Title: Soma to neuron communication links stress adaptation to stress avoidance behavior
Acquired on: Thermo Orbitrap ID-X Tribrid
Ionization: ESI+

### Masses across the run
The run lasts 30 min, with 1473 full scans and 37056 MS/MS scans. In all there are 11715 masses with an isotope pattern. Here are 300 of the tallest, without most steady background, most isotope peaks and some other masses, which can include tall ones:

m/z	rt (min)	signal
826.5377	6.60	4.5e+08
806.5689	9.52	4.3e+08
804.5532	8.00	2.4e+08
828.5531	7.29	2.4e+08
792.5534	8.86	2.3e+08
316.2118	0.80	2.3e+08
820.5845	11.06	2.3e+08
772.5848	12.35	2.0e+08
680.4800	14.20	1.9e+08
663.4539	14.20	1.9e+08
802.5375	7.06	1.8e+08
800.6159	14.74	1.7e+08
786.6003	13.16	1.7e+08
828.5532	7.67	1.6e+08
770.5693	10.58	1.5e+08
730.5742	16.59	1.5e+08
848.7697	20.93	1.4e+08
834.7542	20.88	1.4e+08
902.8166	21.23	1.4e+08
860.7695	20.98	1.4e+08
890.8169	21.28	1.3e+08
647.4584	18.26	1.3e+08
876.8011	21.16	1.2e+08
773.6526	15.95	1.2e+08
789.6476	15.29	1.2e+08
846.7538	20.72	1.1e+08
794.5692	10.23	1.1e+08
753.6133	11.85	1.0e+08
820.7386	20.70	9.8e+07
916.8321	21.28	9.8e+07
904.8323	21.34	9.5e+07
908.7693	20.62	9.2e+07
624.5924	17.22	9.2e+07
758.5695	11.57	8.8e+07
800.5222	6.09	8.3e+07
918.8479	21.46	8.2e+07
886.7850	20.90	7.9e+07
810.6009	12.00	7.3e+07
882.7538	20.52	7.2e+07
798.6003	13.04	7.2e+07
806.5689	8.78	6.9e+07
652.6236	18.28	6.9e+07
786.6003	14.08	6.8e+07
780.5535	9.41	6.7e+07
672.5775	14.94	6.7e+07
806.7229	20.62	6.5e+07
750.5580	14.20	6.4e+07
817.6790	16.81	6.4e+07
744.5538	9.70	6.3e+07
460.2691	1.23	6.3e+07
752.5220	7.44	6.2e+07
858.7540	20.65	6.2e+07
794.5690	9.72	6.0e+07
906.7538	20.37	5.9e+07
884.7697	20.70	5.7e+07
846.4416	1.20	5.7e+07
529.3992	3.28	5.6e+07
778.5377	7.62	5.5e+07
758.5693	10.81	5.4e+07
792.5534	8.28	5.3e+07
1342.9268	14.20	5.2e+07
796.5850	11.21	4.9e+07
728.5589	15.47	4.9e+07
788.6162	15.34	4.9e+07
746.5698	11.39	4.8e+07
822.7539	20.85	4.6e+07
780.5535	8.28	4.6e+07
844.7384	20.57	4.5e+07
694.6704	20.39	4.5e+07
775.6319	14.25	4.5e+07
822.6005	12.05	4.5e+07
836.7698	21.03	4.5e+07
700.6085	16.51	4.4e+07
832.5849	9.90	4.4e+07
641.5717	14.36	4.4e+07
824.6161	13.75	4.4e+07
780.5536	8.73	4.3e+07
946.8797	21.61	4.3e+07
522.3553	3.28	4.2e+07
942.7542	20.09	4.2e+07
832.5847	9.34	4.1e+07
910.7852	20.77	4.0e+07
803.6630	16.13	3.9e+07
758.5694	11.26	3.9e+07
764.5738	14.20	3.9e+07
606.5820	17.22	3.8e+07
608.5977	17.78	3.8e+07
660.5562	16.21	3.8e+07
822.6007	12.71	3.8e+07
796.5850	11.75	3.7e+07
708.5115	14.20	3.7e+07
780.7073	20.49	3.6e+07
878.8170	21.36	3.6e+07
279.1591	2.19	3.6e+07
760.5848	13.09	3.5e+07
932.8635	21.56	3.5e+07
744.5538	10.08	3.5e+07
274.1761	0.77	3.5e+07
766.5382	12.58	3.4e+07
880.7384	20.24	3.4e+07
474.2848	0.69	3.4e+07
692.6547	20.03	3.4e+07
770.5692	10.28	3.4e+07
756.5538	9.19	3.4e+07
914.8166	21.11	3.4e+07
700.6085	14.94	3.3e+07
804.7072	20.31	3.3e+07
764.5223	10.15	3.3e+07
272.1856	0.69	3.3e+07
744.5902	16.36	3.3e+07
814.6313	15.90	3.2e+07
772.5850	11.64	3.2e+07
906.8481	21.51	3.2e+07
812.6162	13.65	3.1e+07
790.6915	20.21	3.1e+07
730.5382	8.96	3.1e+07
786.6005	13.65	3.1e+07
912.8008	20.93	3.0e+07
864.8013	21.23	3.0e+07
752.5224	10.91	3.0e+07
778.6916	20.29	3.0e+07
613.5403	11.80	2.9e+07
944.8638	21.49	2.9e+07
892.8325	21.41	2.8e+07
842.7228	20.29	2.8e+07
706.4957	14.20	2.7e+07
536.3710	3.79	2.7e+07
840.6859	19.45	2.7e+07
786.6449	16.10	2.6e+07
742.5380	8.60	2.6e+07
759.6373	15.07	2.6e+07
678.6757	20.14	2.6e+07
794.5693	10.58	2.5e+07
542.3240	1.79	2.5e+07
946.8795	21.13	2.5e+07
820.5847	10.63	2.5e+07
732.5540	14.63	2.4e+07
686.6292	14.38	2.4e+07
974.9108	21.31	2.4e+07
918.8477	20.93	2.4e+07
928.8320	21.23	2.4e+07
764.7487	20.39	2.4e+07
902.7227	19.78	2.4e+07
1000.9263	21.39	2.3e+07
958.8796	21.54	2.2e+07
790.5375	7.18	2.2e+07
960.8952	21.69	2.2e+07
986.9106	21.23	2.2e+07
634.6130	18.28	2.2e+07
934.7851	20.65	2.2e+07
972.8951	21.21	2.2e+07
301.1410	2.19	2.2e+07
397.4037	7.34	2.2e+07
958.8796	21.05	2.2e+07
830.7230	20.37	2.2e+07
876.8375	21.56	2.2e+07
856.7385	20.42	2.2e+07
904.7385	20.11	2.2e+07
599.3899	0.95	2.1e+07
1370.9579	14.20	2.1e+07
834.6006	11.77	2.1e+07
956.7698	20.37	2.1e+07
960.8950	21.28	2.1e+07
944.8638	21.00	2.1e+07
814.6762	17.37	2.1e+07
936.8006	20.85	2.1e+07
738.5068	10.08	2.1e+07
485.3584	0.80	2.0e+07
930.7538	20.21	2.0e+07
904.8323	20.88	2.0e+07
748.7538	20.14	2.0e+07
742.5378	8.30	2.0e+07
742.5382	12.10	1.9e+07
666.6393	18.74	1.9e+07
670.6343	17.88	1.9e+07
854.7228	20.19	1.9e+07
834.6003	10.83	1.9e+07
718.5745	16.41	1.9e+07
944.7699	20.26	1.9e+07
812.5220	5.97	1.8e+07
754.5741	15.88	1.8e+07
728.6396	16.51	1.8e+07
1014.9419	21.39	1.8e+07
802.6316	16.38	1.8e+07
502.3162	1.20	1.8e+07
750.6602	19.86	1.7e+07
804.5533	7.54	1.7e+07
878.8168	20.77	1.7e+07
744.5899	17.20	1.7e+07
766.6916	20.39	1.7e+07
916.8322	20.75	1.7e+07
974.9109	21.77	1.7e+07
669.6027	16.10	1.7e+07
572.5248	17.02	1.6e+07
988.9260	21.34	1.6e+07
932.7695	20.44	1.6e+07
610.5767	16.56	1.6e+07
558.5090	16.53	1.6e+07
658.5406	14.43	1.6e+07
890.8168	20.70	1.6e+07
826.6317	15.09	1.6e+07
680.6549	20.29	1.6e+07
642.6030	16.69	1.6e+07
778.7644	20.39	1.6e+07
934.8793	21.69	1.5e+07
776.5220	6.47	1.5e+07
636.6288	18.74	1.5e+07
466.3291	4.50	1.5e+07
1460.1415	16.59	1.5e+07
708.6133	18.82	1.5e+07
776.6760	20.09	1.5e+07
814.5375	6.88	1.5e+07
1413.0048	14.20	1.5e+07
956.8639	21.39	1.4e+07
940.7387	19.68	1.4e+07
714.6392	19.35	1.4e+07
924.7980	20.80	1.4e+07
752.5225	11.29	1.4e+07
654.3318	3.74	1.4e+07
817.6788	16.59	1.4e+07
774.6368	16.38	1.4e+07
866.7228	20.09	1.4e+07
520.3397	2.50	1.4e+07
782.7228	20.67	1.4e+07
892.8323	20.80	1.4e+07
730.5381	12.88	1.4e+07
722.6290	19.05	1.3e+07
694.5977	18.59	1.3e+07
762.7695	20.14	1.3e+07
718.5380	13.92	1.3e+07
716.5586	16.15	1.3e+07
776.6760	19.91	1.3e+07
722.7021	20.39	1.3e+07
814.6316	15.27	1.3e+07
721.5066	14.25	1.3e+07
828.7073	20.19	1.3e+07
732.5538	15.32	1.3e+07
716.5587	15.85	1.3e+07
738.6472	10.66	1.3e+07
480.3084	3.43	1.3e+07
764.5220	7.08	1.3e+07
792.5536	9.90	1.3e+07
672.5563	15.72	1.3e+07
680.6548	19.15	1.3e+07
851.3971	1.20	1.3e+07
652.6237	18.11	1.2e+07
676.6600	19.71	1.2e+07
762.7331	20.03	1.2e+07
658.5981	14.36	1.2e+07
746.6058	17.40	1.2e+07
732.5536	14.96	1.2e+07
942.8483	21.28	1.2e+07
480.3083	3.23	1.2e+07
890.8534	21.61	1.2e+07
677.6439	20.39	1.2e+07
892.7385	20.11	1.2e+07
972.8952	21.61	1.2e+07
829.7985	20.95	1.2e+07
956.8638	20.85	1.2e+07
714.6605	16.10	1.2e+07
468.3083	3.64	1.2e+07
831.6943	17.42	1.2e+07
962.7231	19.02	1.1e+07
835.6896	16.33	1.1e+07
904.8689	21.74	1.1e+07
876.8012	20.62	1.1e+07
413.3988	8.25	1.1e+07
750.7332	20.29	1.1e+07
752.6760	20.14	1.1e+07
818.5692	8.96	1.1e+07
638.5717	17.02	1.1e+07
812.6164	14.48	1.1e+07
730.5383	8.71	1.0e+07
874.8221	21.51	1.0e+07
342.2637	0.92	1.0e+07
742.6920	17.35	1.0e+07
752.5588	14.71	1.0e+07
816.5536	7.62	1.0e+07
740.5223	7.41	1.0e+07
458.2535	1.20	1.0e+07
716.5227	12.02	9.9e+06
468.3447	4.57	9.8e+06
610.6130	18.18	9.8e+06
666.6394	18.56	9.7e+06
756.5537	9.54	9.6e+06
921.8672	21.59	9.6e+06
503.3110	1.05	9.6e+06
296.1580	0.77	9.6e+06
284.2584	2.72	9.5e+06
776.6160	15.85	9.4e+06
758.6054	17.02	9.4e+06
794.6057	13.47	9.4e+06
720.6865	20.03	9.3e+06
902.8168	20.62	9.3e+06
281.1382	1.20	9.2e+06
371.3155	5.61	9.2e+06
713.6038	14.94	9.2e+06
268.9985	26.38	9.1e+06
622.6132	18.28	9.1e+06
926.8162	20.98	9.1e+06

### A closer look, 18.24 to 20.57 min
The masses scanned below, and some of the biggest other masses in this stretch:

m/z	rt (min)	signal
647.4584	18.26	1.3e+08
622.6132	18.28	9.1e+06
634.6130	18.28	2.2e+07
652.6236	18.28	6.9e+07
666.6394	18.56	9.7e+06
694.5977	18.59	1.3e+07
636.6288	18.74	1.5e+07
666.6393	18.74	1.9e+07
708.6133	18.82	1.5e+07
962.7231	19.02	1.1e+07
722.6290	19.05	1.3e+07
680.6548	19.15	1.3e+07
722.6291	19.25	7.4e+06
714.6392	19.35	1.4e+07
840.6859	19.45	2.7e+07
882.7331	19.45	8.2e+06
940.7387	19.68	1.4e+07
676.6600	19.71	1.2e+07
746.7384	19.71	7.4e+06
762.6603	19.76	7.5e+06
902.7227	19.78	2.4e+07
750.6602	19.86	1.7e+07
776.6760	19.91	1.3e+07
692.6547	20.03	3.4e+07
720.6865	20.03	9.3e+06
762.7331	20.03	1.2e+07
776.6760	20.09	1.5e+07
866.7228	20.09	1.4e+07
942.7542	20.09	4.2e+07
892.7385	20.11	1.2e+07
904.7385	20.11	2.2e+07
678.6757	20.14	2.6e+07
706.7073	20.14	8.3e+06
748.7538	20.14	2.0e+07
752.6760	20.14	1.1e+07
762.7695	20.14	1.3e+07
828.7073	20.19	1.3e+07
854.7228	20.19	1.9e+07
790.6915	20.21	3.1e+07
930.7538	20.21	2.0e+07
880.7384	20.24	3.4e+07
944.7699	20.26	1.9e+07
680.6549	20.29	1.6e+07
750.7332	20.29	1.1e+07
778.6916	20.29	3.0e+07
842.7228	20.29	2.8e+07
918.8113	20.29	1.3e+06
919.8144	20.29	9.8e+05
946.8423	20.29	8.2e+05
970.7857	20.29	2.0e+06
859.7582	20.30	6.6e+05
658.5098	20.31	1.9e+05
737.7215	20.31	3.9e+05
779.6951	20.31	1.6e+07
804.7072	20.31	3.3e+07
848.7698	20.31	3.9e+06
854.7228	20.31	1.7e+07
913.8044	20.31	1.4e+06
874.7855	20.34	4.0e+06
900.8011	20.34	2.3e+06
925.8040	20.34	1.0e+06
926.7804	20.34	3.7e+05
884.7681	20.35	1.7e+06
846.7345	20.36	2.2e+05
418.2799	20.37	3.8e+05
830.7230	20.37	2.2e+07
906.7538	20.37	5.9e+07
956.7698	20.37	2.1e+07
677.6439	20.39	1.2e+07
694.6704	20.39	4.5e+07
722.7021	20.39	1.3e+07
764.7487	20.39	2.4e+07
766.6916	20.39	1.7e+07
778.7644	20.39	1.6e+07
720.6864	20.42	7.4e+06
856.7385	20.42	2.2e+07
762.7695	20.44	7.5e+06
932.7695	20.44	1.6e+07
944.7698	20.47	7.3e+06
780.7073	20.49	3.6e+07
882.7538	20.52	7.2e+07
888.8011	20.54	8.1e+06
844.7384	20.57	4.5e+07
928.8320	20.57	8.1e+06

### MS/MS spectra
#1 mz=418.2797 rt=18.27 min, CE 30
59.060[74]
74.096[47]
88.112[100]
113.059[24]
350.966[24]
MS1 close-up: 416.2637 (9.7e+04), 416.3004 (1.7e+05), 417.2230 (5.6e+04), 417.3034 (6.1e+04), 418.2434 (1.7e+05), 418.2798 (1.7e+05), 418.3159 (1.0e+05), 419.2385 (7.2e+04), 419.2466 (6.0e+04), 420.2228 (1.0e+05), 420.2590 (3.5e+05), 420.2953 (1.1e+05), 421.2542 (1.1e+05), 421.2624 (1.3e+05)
Best ion formula, uncertain: C21H40NO7+. This scan alone may not settle the call. (p = 0.83) The spectrum may be mixed.
Fragment ions:
m/z 74.096 C4H12N+
m/z 88.112 C5H14N+
m/z 113.059 C6H9O2+

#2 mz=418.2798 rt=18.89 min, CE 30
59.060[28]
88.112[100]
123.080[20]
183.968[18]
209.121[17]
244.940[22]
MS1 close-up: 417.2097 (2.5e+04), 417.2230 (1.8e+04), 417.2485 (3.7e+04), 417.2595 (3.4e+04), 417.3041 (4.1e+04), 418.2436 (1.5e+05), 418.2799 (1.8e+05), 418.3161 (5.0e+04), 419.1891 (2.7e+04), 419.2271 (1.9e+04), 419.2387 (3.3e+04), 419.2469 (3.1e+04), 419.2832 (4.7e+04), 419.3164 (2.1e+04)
Best ion formula, uncertain: C21H40NO7+. This scan alone may not settle the call. (p = 0.84) The spectrum may be mixed.
Fragment ions:
m/z 88.112 C5H14N+
m/z 123.080 C8H11O+

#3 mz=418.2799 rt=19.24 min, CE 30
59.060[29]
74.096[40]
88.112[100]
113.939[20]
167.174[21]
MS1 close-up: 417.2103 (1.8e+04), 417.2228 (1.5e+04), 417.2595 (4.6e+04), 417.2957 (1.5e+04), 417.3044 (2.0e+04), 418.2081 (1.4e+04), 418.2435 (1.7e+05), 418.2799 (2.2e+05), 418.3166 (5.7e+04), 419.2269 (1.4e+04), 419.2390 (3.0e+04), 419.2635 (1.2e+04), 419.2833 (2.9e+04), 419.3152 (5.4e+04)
Best ion formula, uncertain: C21H40NO7+. This scan alone may not settle the call. (p = 0.81) The spectrum may be mixed.
Fragment ions:
m/z 74.096 C4H12N+
m/z 88.112 C5H14N+

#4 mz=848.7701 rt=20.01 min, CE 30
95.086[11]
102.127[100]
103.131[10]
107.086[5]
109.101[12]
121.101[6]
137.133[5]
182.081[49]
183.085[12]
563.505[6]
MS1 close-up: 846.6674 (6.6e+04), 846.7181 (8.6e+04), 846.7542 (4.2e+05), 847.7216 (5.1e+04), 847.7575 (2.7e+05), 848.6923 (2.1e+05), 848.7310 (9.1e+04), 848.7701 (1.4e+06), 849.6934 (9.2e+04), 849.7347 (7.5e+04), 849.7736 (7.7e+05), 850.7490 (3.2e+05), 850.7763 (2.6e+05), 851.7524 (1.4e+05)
Ion formula C53H102NO6+; adduct and structure open. (p = 0.92). Likely class: Glycerolipids.
Fragment ions:
m/z 95.086 C7H11+
m/z 107.086 C8H11+
m/z 109.101 C8H13+
m/z 121.101 C9H13+
m/z 137.133 C10H17+
m/z 182.081 C9H12NO3+

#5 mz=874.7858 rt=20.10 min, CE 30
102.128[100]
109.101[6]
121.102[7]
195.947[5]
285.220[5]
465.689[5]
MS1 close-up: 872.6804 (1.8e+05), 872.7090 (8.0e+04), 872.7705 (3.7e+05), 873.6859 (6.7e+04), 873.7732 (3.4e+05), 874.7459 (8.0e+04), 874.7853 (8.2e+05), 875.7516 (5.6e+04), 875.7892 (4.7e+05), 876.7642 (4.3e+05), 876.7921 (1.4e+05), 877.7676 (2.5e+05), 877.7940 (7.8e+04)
Ion formula C55H104NO6+; adduct and structure open. (p = 0.91). Likely class: Glycerolipids.
Fragment ions:
m/z 109.101 C8H13+
m/z 121.102 C9H13+
m/z 285.220 C20H29O+

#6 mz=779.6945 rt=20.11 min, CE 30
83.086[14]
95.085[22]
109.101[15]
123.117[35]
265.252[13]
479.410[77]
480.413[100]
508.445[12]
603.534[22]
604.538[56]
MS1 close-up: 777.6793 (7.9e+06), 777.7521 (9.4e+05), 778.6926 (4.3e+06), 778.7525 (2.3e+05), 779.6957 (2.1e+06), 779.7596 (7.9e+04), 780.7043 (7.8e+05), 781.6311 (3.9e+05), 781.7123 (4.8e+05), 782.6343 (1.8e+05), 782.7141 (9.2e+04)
Ion formula C48H92NO6+; adduct and structure open. (p = 0.93) Likely class: Glycerolipids. What was isolated is the M+1 isotope of that ion.

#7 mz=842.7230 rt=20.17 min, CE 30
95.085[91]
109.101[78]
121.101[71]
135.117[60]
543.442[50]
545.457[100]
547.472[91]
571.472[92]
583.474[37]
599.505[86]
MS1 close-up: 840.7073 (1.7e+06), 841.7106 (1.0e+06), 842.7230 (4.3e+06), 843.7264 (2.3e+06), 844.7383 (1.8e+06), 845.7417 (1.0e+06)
Ion formula C53H96NO6+; adduct and structure open. (p = 1.00). Likely class: Glycerolipids.
Fragment ions:
m/z 95.085 C7H11+
m/z 109.101 C8H13+
m/z 121.101 C9H13+
m/z 135.117 C10H15+
m/z 545.457 C35H61O4+
m/z 547.472 C35H63O4+
m/z 571.472 C37H63O4+

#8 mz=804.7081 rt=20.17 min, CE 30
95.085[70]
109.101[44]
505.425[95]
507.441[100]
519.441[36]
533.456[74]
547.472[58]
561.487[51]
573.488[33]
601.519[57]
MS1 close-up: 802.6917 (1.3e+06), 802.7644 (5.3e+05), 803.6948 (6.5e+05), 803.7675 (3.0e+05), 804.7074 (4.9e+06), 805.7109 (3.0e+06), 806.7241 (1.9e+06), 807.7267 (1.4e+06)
triacylglycerol; TG 47:3; C50H90O6; [M+NH4]+.
Fragment ions:
m/z 95.085 C7H11+
m/z 109.101 C8H13+
m/z 505.425 C32H57O4+
m/z 507.441 C32H59O4+
m/z 519.441 C33H59O4+
m/z 533.456 C34H61O4+
m/z 547.472 C35H63O4+
m/z 561.487 C36H65O4+
m/z 573.488 C37H65O4+
m/z 601.519 C39H69O4+

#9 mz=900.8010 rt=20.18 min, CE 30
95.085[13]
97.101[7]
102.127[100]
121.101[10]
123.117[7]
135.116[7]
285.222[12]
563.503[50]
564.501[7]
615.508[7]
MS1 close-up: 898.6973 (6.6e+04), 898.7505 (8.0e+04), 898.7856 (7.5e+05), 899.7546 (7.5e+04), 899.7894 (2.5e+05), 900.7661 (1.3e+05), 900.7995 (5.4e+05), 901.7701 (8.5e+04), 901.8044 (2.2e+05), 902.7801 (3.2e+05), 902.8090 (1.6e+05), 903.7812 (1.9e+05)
Best ion formula, uncertain: C57H106NO6+. (p = 0.68).
Fragment ions:
m/z 95.085 C7H11+
m/z 97.101 C7H13+
m/z 121.101 C9H13+
m/z 123.117 C9H15+
m/z 135.116 C10H15+
m/z 563.503 C36H67O4+

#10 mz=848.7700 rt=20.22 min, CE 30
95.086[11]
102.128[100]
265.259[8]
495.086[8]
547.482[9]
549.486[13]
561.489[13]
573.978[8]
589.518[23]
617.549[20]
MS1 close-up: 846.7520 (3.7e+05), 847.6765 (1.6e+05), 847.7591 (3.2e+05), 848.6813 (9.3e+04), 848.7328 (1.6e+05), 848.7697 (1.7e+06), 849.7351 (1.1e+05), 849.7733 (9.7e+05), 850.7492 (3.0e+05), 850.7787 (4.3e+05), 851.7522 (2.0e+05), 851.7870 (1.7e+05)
Best ion formula, uncertain: C53H102NO6+. (p = 0.89). Likely class: Glycerolipids.
Fragment ions:
m/z 95.086 C7H11+
m/z 549.486 C35H65O4+
m/z 589.518 C38H69O4+
m/z 617.549 C40H73O4+

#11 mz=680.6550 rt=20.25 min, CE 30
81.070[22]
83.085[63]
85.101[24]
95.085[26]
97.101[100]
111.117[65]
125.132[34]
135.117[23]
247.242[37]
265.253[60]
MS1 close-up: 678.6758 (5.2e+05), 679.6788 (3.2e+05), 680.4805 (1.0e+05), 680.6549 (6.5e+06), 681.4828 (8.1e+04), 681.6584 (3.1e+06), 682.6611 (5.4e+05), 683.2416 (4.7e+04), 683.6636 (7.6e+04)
Ion formula C43H86NO4+; adduct and structure open. (p = 0.99).
Fragment ions:
m/z 81.070 C6H9+
m/z 83.085 C6H11+
m/z 85.101 C6H13+
m/z 95.085 C7H11+
m/z 97.101 C7H13+
m/z 111.117 C8H15+
m/z 125.132 C9H17+
m/z 135.117 C10H15+
m/z 247.242 C18H31+
m/z 265.253 C18H33O+

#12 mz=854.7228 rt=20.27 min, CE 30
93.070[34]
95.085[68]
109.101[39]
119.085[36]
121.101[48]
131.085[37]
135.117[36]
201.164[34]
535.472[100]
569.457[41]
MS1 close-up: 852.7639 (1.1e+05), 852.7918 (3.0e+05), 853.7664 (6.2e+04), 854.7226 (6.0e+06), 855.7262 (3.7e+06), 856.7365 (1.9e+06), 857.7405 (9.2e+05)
Ion formula C54H96NO6+; adduct and structure open. (p = 0.99). Likely class: Glycerolipids.
Fragment ions:
m/z 93.070 C7H9+
m/z 95.085 C7H11+
m/z 109.101 C8H13+
m/z 119.085 C9H11+
m/z 121.101 C9H13+
m/z 131.085 C10H11+
m/z 135.117 C10H15+
m/z 201.164 C15H21+
m/z 535.472 C34H63O4+
m/z 569.457 C37H61O4+

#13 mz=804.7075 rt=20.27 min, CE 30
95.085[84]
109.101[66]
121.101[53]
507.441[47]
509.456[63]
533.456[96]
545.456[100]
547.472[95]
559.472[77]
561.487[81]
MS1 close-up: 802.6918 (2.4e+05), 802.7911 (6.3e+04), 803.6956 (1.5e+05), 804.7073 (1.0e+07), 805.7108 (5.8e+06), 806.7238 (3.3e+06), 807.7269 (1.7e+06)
[M+NH4]+ of TG 47:3, C50H90O6 (rule-based lipid annotation). Only the total of carbons and double bonds is known.
Fragment ions:
m/z 95.085 C7H11+
m/z 109.101 C8H13+
m/z 121.101 C9H13+
m/z 507.441 C32H59O4+
m/z 509.456 C32H61O4+
m/z 533.456 C34H61O4+
m/z 545.456 C35H61O4+
m/z 547.472 C35H63O4+
m/z 559.472 C36H63O4+
m/z 561.487 C36H65O4+

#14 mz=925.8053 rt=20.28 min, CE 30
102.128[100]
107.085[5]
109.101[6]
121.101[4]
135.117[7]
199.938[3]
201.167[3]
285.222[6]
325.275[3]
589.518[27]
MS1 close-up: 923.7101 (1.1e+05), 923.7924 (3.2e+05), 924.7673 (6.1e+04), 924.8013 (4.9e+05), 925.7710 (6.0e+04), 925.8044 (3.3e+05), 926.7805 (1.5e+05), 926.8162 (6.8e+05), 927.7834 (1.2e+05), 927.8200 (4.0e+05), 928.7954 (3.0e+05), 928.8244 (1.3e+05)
Best ion formula, uncertain: C59H106NO6+. What was isolated is the M+1 isotope of that ion. (p = 0.72)

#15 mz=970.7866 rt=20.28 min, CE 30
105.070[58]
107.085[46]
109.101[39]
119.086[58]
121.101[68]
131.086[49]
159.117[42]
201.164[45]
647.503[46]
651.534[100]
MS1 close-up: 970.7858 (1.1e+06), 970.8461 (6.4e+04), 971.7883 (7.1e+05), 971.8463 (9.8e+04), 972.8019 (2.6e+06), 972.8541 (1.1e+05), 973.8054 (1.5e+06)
Ion formula C63H104NO6+; adduct and structure open. (p = 1.00). Likely class: Glycerolipids.
Fragment ions:
m/z 105.070 C8H9+
m/z 107.085 C8H11+
m/z 109.101 C8H13+
m/z 119.086 C9H11+
m/z 121.101 C9H13+
m/z 131.086 C10H11+
m/z 159.117 C12H15+
m/z 201.164 C15H21+
m/z 647.503 C43H67O4+
m/z 651.534 C43H71O4+

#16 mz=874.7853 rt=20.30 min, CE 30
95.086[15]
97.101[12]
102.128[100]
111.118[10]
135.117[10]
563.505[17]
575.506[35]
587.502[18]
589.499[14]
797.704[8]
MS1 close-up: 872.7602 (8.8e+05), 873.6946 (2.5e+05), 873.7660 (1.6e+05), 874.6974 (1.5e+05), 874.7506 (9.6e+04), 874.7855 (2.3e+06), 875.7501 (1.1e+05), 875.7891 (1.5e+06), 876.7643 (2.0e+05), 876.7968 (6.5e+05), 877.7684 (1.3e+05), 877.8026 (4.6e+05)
Ion formula C55H104NO6+; adduct and structure open. (p = 0.98). Likely class: Glycerolipids.
Fragment ions:
m/z 95.086 C7H11+
m/z 97.101 C7H13+
m/z 135.117 C10H15+
m/z 587.502 C38H67O4+

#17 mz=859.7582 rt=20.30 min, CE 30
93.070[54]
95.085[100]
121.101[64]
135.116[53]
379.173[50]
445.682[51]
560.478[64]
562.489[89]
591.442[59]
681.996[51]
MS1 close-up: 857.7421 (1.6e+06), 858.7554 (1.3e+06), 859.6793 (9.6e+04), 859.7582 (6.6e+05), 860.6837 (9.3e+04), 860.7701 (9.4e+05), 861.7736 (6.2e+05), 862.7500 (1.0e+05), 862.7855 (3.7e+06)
Best ion formula, uncertain: C54H100NO6+.

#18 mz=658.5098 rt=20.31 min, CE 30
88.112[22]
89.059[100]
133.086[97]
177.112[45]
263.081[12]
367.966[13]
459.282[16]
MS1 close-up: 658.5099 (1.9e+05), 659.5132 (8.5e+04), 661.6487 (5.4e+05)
Ion formula C33H72NO11+; adduct and structure open. (p = 0.97). Likely class: Organooxygen compounds.
Fragment ions:
m/z 89.059 C4H9O2+
m/z 133.086 C6H13O3+
m/z 177.112 C8H17O4+

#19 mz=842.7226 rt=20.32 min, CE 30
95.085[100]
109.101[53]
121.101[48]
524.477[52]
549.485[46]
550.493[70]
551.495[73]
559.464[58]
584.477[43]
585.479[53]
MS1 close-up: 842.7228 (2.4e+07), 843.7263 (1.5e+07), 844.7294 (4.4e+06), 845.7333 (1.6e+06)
Ion formula C53H96NO6+; adduct and structure open. (p = 0.97). Likely class: Glycerolipids.
Fragment ions:
m/z 95.085 C7H11+
m/z 109.101 C8H13+
m/z 121.101 C9H13+

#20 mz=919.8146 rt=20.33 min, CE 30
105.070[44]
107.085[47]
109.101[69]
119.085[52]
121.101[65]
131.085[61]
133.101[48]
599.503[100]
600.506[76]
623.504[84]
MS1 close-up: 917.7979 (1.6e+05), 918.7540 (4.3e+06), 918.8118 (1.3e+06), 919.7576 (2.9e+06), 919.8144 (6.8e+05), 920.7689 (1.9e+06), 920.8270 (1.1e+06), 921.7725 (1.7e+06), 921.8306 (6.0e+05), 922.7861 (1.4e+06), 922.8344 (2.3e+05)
Ion formula C57H108NO7+; adduct and structure open. (p = 0.96) Likely class: Glycerolipids. What was isolated is the M+1 isotope of that ion. The spectrum may be mixed.

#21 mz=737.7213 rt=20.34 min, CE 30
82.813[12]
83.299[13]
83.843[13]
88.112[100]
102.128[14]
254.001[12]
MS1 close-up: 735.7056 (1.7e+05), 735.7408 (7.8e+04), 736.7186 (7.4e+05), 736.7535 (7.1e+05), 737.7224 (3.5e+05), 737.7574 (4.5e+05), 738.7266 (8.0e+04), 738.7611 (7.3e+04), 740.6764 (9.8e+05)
Best ion formula, uncertain: C47H94NO4+. What was isolated is the M+1 isotope of that ion. (p = 0.70) The spectrum may be mixed.

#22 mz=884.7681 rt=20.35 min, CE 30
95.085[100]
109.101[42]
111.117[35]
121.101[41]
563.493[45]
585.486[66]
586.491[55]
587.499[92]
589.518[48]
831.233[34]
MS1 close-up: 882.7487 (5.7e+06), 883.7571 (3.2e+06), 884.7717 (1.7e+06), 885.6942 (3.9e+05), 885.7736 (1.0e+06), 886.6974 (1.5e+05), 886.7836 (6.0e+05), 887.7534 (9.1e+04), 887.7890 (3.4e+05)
Best ion formula, uncertain: C56H102NO6+.
Fragment ions:
m/z 95.085 C7H11+
m/z 109.101 C8H13+
m/z 111.117 C8H15+
m/z 121.101 C9H13+
m/z 585.486 C38H65O4+
m/z 589.518 C38H69O4+

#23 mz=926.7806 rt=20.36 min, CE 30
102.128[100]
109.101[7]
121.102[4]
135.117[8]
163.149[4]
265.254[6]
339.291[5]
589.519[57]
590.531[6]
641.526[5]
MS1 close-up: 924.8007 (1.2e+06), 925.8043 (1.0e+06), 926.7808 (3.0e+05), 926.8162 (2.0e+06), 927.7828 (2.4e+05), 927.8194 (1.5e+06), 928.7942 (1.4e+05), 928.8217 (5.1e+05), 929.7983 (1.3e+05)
Ion formula C56H105NNaO7+; adduct and structure open. Another ion of the same compound would help confirm this. (p = 0.91).
Fragment ions:
m/z 102.128 C6H16N+
m/z 109.101 C8H13+
m/z 121.102 C9H13+
m/z 135.117 C10H15+
m/z 589.519 C38H69O4+

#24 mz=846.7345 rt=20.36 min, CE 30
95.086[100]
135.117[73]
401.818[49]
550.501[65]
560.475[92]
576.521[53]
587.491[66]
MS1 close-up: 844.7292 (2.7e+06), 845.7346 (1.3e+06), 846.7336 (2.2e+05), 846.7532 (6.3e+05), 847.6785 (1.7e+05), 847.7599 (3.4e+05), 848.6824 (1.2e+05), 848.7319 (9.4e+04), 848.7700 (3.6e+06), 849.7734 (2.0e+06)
Best ion formula, uncertain: C53H98NO6+. What was isolated is the M+2 isotope of that ion. The spectrum may be mixed.

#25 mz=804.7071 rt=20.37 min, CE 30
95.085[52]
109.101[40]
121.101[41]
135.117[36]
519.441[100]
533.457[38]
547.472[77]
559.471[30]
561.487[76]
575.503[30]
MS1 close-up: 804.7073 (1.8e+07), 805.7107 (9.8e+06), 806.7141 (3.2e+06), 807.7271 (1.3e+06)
[M+NH4]+ of TG 47:3, C50H90O6 (rule-based lipid annotation).
Fragment ions:
m/z 95.085 C7H11+
m/z 109.101 C8H13+
m/z 121.101 C9H13+
m/z 135.117 C10H15+
m/z 519.441 C33H59O4+
m/z 533.457 C34H61O4+
m/z 547.472 C35H63O4+
m/z 559.471 C36H63O4+
m/z 561.487 C36H65O4+
m/z 575.503 C37H67O4+

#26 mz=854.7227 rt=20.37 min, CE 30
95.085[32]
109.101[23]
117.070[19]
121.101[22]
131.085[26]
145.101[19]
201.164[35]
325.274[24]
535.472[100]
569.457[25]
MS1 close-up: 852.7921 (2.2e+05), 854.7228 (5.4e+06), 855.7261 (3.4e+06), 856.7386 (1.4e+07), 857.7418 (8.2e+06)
Likely formula C54H92O6 ([M+NH4]+, ion C54H96NO6+). (p = 1.00). Likely class: Glycerolipids.
Fragment ions:
m/z 95.085 C7H11+
m/z 109.101 C8H13+
m/z 117.070 C9H9+
m/z 121.101 C9H13+
m/z 131.085 C10H11+
m/z 145.101 C11H13+
m/z 201.164 C15H21+
m/z 325.274 C20H37O3+
m/z 535.472 C34H63O4+
m/z 569.457 C37H61O4+

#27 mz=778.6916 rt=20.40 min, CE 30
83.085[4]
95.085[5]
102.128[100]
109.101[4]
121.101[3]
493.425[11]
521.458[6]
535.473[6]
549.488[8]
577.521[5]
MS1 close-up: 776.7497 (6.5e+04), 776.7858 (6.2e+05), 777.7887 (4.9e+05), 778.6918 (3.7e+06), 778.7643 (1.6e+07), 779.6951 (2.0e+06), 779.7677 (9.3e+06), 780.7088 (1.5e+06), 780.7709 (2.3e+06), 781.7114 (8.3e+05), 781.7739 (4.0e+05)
Ion formula C48H92NO6+; adduct and structure open. (p = 0.98). Likely class: Glycerolipids.
Fragment ions:
m/z 95.085 C7H11+
m/z 493.425 C31H57O4+
m/z 549.488 C35H65O4+

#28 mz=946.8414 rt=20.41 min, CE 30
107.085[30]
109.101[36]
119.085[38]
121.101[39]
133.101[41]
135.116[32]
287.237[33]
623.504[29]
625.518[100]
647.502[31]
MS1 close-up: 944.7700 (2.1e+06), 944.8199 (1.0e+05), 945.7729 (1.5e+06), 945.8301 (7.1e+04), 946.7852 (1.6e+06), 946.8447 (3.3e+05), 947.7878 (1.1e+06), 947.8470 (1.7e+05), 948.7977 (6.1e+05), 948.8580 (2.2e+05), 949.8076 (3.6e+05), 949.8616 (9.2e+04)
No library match. Formula: undetermined. Fragments with one fitting formula: 135.116 C10H15+, 133.101 C10H13+, 121.101 C9H13+, 119.085 C9H11+, 109.101 C8H13+, 107.085 C8H11+. The spectrum may be mixed.

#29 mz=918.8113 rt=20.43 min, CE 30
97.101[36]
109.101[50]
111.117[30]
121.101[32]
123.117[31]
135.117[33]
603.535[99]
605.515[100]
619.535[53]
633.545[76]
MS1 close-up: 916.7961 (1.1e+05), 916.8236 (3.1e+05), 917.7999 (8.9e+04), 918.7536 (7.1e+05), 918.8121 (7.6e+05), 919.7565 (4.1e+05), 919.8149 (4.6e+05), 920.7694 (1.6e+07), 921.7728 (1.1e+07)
Ion formula C57H108NO7+; adduct and structure open. (p = 0.98). Likely class: Glycerolipids.
Fragment ions:
m/z 97.101 C7H13+
m/z 109.101 C8H13+
m/z 111.117 C8H15+
m/z 121.101 C9H13+
m/z 123.117 C9H15+
m/z 135.117 C10H15+
m/z 603.535 C39H71O4+
m/z 605.515 C38H69O5+
m/z 633.545 C40H73O5+

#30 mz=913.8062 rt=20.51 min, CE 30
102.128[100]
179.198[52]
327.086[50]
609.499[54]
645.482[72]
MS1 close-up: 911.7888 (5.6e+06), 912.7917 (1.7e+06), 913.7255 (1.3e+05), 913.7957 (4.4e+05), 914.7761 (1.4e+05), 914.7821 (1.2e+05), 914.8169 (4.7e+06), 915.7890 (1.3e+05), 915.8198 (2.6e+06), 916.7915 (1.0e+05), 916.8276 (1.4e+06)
Best ion formula, uncertain: C58H106NO6+. What was isolated is the M+1 isotope of that ion.

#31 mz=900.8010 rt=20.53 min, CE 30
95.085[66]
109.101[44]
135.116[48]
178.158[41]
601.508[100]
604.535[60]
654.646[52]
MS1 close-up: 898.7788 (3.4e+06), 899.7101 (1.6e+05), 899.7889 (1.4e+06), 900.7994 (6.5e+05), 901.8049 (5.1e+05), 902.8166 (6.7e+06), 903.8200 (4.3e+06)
Ion formula C57H106NO6+; adduct and structure open.

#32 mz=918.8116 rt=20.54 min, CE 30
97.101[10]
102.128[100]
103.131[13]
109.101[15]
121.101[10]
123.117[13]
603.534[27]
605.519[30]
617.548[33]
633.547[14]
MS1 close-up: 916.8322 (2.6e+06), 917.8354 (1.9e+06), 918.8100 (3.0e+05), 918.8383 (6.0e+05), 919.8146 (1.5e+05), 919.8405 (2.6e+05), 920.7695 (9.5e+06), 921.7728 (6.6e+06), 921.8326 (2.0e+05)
Ion formula C57H108NO7+; adduct and structure open. (p = 0.97). Likely class: Glycerolipids.
Fragment ions:
m/z 97.101 C7H13+
m/z 109.101 C8H13+
m/z 121.101 C9H13+
m/z 123.117 C9H15+
m/z 603.534 C39H71O4+
m/z 617.548 C40H73O4+

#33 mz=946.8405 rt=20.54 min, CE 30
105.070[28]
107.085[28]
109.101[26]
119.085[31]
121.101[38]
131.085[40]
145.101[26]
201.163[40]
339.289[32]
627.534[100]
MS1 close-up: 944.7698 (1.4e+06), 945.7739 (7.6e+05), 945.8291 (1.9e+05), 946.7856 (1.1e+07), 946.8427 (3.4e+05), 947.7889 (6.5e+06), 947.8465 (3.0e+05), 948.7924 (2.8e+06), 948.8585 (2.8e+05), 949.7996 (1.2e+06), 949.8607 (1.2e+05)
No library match. Formula: undetermined. Fragments with one fitting formula: 145.101 C11H13+, 131.085 C10H11+, 121.101 C9H13+, 119.085 C9H11+, 109.101 C8H13+, 107.085 C8H11+, 105.070 C8H9+. The spectrum may be mixed.

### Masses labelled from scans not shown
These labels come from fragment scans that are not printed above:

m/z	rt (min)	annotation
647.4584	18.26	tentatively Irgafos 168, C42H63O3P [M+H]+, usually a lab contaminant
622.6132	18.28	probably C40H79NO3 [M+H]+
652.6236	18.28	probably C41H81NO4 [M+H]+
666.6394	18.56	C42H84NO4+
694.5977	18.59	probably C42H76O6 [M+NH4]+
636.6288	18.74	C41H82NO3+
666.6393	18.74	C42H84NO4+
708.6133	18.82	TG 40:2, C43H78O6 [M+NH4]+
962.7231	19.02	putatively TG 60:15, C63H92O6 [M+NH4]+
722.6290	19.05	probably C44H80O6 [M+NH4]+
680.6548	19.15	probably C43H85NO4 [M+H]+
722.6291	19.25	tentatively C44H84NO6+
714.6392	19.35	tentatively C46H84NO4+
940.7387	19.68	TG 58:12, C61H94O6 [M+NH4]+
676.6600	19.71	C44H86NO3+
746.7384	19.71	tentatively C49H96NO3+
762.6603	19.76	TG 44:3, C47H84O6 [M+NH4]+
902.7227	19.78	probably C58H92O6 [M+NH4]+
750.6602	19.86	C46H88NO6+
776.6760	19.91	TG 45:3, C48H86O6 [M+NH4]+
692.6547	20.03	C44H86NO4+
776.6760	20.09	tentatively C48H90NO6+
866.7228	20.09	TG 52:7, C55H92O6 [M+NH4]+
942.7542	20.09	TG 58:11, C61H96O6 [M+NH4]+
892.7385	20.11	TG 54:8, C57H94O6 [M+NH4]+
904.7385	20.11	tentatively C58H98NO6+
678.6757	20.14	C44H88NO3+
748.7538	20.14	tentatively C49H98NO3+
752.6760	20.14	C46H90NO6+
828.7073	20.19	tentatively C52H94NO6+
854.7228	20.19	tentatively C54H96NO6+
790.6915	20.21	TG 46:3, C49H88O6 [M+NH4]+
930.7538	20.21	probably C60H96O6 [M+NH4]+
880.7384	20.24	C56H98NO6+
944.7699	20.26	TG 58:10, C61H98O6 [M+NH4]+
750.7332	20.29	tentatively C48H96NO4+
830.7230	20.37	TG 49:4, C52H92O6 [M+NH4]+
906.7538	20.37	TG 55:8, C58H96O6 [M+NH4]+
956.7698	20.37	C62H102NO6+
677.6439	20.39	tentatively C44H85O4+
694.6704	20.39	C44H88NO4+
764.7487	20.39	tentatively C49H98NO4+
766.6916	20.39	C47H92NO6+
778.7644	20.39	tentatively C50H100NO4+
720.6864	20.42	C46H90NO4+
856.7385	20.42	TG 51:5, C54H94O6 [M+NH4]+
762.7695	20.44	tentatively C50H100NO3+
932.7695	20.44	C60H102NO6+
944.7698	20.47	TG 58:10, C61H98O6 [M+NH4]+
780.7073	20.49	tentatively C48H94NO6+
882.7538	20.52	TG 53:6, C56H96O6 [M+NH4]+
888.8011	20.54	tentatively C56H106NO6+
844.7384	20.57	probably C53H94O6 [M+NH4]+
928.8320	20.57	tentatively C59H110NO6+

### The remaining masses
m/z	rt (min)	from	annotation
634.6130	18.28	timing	probably [M+H-H2O]+ of the molecule that gives 652.6236 (C41H81NO4)
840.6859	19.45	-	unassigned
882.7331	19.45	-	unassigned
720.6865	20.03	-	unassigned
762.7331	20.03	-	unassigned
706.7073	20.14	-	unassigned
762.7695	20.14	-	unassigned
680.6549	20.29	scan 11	C43H86NO4+
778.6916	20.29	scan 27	C48H92NO6+
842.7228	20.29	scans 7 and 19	C53H96NO6+
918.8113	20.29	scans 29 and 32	C57H108NO7+
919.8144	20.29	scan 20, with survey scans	probably an isotope peak of 918.8113
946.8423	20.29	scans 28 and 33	unassigned
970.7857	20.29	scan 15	C63H104NO6+
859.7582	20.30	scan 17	perhaps an isotope peak of C54H100NO6+
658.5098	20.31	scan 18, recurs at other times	C33H72NO11+ (perhaps background, or a peak's tail)
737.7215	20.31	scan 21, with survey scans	probably an isotope peak of 736.7186
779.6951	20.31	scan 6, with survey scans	probably an isotope peak of 778.6916
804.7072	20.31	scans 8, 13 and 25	TG 47:3, C50H90O6 [M+NH4]+
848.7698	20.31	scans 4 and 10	C53H102NO6+
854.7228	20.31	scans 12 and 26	probably C54H92O6 [M+NH4]+
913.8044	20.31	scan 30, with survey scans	probably an isotope peak of 912.8007
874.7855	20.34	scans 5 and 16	C55H104NO6+
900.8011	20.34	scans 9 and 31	tentatively C57H106NO6+
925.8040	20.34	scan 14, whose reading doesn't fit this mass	unassigned
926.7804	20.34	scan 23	probably C56H105NNaO7+
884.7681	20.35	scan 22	tentatively C56H102NO6+
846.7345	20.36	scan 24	perhaps an isotope peak of C53H98NO6+
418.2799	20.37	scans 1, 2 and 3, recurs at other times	tentatively C21H40NO7+ (the spectrum may be mixed) (perhaps background, or a peak's tail)
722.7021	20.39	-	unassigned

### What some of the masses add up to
- At 18.28 min, 2 masses probably come from one molecule, C41H81NO4: 652.6236 [M+H]+ and 634.6130 [M+H-H2O]+.